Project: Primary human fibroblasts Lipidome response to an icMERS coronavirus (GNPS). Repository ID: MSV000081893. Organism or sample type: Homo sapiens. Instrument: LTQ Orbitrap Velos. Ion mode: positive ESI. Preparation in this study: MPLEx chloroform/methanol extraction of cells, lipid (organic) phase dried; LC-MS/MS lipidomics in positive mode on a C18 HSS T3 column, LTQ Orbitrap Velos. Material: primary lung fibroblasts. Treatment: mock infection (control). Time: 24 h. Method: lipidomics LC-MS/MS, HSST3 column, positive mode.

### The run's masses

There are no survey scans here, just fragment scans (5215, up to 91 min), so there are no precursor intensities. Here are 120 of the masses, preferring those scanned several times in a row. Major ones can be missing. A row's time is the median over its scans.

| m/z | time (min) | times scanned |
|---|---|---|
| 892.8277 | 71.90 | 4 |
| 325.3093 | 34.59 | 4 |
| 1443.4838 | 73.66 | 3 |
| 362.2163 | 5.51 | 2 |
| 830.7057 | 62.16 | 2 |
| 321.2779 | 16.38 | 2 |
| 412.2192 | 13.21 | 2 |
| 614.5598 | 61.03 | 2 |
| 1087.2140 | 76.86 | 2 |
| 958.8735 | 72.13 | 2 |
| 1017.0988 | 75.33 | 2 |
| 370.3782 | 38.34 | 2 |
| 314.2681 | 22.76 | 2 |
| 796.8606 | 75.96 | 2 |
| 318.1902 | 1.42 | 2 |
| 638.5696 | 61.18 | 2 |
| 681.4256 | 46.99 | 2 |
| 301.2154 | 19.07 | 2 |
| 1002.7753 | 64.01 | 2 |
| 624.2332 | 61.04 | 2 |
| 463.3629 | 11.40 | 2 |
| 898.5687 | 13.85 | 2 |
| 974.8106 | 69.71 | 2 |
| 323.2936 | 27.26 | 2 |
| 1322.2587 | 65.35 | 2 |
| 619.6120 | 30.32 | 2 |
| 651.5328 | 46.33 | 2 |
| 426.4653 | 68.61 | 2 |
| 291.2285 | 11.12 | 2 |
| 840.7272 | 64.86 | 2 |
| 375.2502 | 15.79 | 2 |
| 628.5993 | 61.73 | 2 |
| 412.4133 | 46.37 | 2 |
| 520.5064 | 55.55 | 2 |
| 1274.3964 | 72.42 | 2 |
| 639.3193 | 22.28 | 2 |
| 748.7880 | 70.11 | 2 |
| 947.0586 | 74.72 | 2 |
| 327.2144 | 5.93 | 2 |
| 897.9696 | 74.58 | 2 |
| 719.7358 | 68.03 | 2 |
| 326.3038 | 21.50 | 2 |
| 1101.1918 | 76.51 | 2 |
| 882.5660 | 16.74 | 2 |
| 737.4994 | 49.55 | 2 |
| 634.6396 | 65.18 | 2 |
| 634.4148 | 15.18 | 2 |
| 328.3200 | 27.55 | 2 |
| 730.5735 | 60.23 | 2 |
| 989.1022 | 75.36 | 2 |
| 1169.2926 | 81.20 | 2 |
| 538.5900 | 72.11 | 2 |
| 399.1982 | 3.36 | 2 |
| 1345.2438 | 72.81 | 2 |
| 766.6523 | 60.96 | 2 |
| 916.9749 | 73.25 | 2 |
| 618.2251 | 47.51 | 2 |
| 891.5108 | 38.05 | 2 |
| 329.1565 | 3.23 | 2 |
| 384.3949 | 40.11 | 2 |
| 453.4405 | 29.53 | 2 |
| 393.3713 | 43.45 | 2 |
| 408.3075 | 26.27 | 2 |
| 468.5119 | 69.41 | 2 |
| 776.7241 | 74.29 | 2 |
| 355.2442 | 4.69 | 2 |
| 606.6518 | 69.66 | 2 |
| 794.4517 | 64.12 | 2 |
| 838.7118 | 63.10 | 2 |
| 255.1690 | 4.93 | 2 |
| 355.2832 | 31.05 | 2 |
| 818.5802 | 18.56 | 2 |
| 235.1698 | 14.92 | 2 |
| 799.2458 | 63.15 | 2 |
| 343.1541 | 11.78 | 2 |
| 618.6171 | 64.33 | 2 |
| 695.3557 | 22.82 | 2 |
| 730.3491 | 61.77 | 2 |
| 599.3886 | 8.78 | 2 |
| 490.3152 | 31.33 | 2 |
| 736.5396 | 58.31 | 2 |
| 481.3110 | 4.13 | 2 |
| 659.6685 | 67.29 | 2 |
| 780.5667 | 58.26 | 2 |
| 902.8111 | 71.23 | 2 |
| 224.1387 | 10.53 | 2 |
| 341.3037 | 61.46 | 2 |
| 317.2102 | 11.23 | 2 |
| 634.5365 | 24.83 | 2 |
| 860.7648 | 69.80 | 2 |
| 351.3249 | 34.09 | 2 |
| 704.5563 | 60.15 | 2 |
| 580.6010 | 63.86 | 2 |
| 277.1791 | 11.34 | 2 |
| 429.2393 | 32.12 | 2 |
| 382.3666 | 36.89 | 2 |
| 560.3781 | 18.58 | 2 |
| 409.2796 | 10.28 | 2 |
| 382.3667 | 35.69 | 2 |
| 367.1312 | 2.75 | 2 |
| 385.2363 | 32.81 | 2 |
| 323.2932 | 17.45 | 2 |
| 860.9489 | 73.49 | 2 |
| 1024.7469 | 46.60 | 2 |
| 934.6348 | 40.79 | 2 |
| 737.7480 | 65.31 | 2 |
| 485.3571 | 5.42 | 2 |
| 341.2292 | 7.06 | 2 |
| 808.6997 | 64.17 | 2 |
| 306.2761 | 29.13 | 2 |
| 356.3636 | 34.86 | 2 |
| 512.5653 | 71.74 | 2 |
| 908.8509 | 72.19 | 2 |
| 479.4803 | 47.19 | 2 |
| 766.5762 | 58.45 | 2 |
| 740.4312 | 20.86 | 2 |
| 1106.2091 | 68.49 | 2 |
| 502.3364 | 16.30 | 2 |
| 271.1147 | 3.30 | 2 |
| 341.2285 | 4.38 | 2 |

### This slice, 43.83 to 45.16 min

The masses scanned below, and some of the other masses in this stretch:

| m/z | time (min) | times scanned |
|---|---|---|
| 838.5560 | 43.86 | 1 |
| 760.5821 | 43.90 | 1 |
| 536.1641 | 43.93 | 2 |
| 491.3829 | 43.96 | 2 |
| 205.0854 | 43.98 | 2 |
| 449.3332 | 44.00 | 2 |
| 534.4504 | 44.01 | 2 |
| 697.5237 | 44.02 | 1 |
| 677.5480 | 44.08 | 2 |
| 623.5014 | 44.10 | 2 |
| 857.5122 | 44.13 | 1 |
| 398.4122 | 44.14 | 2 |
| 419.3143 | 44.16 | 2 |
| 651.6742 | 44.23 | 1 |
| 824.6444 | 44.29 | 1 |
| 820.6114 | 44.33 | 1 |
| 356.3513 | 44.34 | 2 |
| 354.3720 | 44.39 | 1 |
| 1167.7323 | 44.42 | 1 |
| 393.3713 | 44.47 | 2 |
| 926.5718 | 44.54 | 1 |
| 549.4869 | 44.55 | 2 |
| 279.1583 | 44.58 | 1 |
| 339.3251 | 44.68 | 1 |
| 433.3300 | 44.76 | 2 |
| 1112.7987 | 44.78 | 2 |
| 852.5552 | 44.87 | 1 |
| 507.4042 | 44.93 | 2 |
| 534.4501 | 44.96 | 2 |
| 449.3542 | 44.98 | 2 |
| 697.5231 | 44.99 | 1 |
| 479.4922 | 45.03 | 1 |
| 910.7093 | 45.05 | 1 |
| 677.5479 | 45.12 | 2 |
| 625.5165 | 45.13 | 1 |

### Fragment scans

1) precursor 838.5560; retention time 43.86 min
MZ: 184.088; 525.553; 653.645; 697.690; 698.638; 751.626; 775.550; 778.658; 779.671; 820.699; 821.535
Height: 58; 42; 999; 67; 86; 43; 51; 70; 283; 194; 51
The ion is C46H81NO10P+. A better scan would help confirm this. Much of the strong signal is not assigned to this ion.

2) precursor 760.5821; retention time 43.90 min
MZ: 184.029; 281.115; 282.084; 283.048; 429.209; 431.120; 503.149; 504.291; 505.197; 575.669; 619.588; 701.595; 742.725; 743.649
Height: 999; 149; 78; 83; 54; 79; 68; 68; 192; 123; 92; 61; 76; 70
Tentative composition C42H83NO8P+. A better scan would help confirm this.

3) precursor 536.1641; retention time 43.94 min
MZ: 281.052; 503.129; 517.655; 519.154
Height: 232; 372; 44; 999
Reads as siloxane background ion. A better scan would help confirm this. Estimated probability 0.93.

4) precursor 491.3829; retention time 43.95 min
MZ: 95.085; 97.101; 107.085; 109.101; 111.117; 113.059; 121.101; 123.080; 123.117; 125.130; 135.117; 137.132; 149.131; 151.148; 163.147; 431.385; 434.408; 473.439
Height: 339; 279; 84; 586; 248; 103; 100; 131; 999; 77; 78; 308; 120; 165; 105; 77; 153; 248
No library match. Tentative formulas, best first: C29H51N2O4+ 0.59. If right, neutral C29H50N2O4, [M+H]+. Under C29H51N2O4+: assigned ions: 163.147 C12H19+, 151.148 C11H19+, 149.131 C11H17+, 137.132 C10H17+, 135.117 C10H15+, 123.117 C9H15+, 123.080 C8H11O+, 121.101 C9H13+, 113.059 C6H9O2+, 111.117 C8H15+, 109.101 C8H13+, 107.085 C8H11+, 97.101 C7H13+, 95.085 C7H11+.

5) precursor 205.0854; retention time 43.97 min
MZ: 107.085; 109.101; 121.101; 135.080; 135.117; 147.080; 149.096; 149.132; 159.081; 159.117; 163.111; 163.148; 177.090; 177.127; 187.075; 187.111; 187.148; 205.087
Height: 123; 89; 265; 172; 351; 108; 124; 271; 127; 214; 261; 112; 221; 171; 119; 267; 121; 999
The ion is C12H13O3+.

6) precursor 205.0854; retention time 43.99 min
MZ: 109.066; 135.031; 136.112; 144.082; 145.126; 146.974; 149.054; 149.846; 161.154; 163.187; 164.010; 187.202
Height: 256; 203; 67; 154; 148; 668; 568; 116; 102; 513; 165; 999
The ion is C12H13O3+. A better scan would help confirm this. Much of the strong signal is not assigned to this ion.

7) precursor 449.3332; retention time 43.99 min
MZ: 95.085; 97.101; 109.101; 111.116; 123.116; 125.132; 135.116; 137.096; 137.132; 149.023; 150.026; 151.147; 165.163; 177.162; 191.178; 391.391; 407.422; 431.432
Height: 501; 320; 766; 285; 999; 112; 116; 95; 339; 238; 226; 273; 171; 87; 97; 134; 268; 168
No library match. No confident formula. Fragments with one fitting formula: 165.163 C12H21+, 151.147 C11H19+, 137.132 C10H17+, 137.096 C9H13O+, 135.116 C10H15+, 125.132 C9H17+, 123.116 C9H15+, 111.116 C8H15+, 109.101 C8H13+, 97.101 C7H13+, 95.085 C7H11+.

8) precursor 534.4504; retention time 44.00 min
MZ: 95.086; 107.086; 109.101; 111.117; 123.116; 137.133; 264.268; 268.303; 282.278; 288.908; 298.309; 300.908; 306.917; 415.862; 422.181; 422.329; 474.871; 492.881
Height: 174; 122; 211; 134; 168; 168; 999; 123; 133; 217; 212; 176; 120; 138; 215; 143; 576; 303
Tentative composition C33H60NO4+.

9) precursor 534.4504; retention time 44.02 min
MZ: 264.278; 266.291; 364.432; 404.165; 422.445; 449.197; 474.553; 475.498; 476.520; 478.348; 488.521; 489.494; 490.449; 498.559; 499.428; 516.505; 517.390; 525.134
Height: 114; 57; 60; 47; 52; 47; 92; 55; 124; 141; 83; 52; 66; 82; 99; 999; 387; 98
Tentative composition C33H60NO4+. A better scan would help confirm this. Much of the strong signal is not assigned to this ion.

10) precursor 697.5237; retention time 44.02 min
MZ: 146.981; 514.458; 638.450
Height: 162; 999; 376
Lipid SM 32:1;O2 (C37H75N2O6P, [M+Na]+); chains and positions are not fixed. Estimated probability 0.97.
Fragment ions: 146.981 C2H5NaO4P+; 514.458 C32H61NNaO2+; 638.450 C34H66NNaO6P+

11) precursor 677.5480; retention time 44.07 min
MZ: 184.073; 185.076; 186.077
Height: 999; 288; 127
Tentative composition C37H76N2O6P+. What was isolated is the M+2 isotope of that ion. Estimated probability 0.59.

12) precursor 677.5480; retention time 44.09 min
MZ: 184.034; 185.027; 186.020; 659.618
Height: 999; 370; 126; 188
Tentative composition C37H76N2O6P+. What was isolated is the M+2 isotope of that ion.

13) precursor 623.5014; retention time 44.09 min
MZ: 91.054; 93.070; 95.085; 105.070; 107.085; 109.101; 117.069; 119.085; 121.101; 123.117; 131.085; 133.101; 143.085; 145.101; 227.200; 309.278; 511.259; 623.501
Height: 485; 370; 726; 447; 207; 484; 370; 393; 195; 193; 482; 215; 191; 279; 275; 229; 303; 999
C41H67O4+; most likely C41H68O5 as [M+H-H2O]+. No structure assigned. Estimated probability 0.95. Likely class: Glycerolipids.
Fragment ions: 91.054 C7H7+; 93.070 C7H9+; 95.085 C7H11+; 105.070 C8H9+; 107.085 C8H11+; 109.101 C8H13+; 117.069 C9H9+; 119.085 C9H11+; 121.101 C9H13+; 123.117 C9H15+; 131.085 C10H11+; 133.101 C10H13+; 143.085 C11H11+; 145.101 C11H13+; 227.200 C14H27O2+; 309.278 C20H37O2+; 623.501 precursor

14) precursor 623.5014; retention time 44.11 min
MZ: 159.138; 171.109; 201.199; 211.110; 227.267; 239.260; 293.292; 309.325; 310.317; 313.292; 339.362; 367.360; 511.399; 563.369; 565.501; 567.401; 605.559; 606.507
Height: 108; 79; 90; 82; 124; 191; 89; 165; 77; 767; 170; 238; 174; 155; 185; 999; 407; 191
The ion is C41H67O4+. A better scan would help confirm this.

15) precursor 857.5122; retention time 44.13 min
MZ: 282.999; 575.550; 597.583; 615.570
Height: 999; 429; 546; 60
Tentative composition C43H79NaO13P+. A better scan would help confirm this. Estimated probability 0.70.
Fragment ions: 597.583 C38H77O4+

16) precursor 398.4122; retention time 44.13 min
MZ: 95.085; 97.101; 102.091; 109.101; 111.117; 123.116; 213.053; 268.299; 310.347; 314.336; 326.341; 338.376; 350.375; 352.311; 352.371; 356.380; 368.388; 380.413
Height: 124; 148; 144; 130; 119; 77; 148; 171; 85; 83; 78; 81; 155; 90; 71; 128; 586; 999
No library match. No confident formula. Fragments with one fitting formula: 123.116 C9H15+, 111.117 C8H15+, 109.101 C8H13+, 97.101 C7H13+, 95.085 C7H11+.

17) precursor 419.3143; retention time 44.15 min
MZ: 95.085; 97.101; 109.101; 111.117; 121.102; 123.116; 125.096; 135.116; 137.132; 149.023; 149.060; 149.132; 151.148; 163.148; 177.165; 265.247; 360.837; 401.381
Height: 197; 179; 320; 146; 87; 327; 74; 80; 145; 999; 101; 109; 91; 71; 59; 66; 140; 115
C26H43O4+; most likely C26H42O4 as [M+H]+. No structure assigned. Estimated probability 0.91. Likely class: Benzene and substituted derivatives.
Possible structures for C26H42O4 [M+H]+ (probability): Diisononyl phthalate, CC(C)CCCCCCOC(=O)c1ccccc1C(=O)OCCCCCCC(C)C (24%); 2-(16-methylheptadecoxycarbonyl)benzoic acid, CC(C)CCCCCCCCCCCCCCCOC(=O)c1ccccc1C(=O)O (7%); 2-octadecoxycarbonylbenzoic acid, CCCCCCCCCCCCCCCCCCOC(=O)c1ccccc1C(=O)O (6%); Octyl decyl phthalate, CCCCCCCCCCOC(=O)c1ccccc1C(=O)OCCCCCCCC (4%); bis(2,3-dimethylheptan-2-yl) benzene-1,2-dicarboxylate, CCCCC(C)C(C)(C)OC(=O)c1ccccc1C(=O)OC(C)(C)C(C)CCCC (3%); something else (56%)
Fragment ions: 95.085 C7H11+; 97.101 C7H13+; 109.101 C8H13+; 111.117 C8H15+; 121.102 C9H13+; 123.116 C9H15+; 125.096 C8H13O+; 135.116 C10H15+; 137.132 C10H17+; 149.023 C8H5O3+; 149.060 C9H9O2+; 149.132 C11H17+; 151.148 C11H19+; 163.148 C12H19+

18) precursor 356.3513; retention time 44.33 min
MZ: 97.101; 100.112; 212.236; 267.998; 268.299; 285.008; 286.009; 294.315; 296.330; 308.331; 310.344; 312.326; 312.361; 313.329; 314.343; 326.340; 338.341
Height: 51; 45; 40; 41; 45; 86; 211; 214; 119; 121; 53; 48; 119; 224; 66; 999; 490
C22H46NO2+; most likely C22H45NO2 as [M+H]+. No structure assigned. Estimated probability 0.94.
Fragment ions: 97.101 C7H13+; 100.112 C6H14N+; 212.236 C14H30N+; 268.299 C18H38N+; 294.315 C20H40N+; 296.330 C20H42N+; 308.331 C21H42N+; 312.326 C20H42NO+; 312.361 C21H46N+; 326.340 C21H44NO+; 338.341 C22H44NO+

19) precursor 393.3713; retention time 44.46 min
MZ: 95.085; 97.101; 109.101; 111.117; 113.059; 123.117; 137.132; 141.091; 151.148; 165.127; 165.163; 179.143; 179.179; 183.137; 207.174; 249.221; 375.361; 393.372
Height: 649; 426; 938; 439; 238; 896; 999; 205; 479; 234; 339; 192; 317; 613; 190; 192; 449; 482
Tentative composition C26H49O2+. Estimated probability 0.82.
Fragment ions: 95.085 C7H11+; 97.101 C7H13+; 109.101 C8H13+; 111.117 C8H15+; 113.059 C6H9O2+; 123.117 C9H15+; 137.132 C10H17+; 141.091 C8H13O2+; 151.148 C11H19+; 165.127 C11H17O+; 165.163 C12H21+; 179.143 C12H19O+; 179.179 C13H23+; 183.137 C11H19O2+; 207.174 C14H23O+; 249.221 C17H29O+; 375.361 C26H47O+; 393.372 precursor

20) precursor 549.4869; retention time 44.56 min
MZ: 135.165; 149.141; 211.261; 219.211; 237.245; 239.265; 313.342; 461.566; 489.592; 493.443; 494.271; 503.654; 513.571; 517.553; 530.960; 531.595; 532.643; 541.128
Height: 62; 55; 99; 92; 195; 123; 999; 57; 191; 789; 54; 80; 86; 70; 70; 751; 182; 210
The ion is C35H65O4+. A better scan would help confirm this. Much of the strong signal is not assigned to this ion.

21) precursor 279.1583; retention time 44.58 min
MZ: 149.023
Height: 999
C16H22O4, [M+H]+: Dibutyl phthalate or an isomer (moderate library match). CCCCOC(=O)c1ccccc1C(=O)OCCCC.
Fragment ions: 149.023 C8H5O3+

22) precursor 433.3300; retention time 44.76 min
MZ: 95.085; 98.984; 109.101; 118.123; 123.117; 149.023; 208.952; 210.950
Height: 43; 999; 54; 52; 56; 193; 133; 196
Tentative composition C27H45O4+. A better scan would help confirm this.

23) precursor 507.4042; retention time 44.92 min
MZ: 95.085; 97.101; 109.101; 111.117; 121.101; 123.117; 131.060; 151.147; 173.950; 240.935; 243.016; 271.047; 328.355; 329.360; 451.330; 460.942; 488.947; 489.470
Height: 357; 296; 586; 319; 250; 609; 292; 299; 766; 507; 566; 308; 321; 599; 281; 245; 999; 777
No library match. No confident formula. Fragments with one fitting formula: 151.147 C11H19+, 131.060 C8H7N2+, 123.117 C9H15+, 121.101 C9H13+, 111.117 C8H15+, 109.101 C8H13+, 97.101 C7H13+, 95.085 C7H11+.

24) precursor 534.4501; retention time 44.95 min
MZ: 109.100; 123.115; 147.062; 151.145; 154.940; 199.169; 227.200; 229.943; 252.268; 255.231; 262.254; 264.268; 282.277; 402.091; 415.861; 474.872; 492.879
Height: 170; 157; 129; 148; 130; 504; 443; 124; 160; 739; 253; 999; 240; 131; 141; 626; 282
Tentative composition C33H60NO4+. A better scan would help confirm this. Estimated probability 0.77.
Fragment ions: 109.100 C8H13+; 199.169 C12H23O2+; 227.200 C14H27O2+; 252.268 C17H34N+; 255.231 C16H31O2+; 264.268 C18H34N+

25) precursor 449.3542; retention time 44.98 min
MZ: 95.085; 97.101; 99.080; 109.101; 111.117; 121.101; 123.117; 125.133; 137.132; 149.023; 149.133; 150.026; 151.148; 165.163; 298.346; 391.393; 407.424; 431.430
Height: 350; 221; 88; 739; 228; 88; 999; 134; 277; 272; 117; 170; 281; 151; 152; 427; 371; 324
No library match. No confident formula. Fragments with one fitting formula: 165.163 C12H21+, 151.148 C11H19+, 149.133 C11H17+, 137.132 C10H17+, 125.133 C9H17+, 123.117 C9H15+, 121.101 C9H13+, 111.117 C8H15+, 109.101 C8H13+, 99.080 C6H11O+, 97.101 C7H13+, 95.085 C7H11+.

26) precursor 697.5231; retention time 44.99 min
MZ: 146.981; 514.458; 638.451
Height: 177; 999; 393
Lipid SM 32:1;O2 (C37H75N2O6P, [M+Na]+); chains and positions are not fixed. Estimated probability 0.97.
Fragment ions: 146.981 C2H5NaO4P+; 638.451 C34H66NNaO6P+

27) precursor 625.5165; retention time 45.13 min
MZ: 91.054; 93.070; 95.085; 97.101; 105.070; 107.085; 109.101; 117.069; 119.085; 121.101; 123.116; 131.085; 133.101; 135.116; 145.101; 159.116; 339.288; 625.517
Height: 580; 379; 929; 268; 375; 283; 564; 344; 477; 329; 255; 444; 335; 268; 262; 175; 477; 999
C41H69O4+; most likely C41H70O5 as [M+H-H2O]+. No structure assigned. Estimated probability 0.98.
Fragment ions: 91.054 C7H7+; 93.070 C7H9+; 95.085 C7H11+; 97.101 C7H13+; 105.070 C8H9+; 107.085 C8H11+; 109.101 C8H13+; 117.069 C9H9+; 119.085 C9H11+; 121.101 C9H13+; 123.116 C9H15+; 131.085 C10H11+; 133.101 C10H13+; 135.116 C10H15+; 145.101 C11H13+; 159.116 C12H15+; 339.288 C21H39O3+; 625.517 precursor

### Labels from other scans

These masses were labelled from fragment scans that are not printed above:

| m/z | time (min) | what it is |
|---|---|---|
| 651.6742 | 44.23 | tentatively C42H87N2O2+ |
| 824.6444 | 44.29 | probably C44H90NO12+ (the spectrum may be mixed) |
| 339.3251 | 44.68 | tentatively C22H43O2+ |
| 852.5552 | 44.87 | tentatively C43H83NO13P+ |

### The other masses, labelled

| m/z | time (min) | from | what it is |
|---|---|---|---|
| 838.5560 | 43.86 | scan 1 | probably C46H81NO10P+ (the spectrum may be mixed) |
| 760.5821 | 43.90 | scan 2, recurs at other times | tentatively C42H83NO8P+ (perhaps background, or a peak's tail) |
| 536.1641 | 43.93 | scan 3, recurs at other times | probably a siloxane background ion (perhaps background, or a peak's tail) |
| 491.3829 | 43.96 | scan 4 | unknown |
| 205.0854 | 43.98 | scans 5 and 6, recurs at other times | probably C12H13O3+ (perhaps background, or a peak's tail) |
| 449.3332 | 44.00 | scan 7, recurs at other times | unknown (perhaps background, or a peak's tail) |
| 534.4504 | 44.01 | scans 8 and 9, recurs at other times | tentatively C33H60NO4+ (perhaps background, or a peak's tail) |
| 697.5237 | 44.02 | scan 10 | SM 32:1;O2, C37H75N2O6P [M+Na]+ |
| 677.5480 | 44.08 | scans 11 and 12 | perhaps an isotope peak of C37H76N2O6P+ |
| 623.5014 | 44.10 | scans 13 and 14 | probably C41H68O5 [M+H-H2O]+ |
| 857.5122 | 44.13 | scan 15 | tentatively C43H79NaO13P+ |
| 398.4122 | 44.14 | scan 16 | unknown |
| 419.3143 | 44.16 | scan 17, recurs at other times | probably C26H42O4 [M+H]+ (perhaps background, or a peak's tail) |
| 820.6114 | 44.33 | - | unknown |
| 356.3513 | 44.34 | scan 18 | probably C22H45NO2 [M+H]+ |
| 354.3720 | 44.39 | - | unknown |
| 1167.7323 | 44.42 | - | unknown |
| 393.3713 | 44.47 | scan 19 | tentatively C26H49O2+ |
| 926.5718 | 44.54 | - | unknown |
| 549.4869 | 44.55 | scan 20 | probably C35H65O4+ (the spectrum may be mixed) |
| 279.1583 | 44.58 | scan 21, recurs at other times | tentatively Dibutyl phthalate or an isomer, C16H22O4 [M+H]+, usually a lab contaminant (perhaps background, or a peak's tail) |
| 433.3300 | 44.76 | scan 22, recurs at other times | tentatively C27H45O4+ (perhaps background, or a peak's tail) |
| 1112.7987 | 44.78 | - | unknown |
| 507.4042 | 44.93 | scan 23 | unknown |
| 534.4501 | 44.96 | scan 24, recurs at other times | tentatively C33H60NO4+ (perhaps background, or a peak's tail) |
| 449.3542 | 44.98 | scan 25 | unknown |
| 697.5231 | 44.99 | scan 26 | SM 32:1;O2, C37H75N2O6P [M+Na]+ |
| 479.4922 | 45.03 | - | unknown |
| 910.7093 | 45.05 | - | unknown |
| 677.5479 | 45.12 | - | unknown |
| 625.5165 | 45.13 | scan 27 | probably C41H70O5 [M+H-H2O]+ |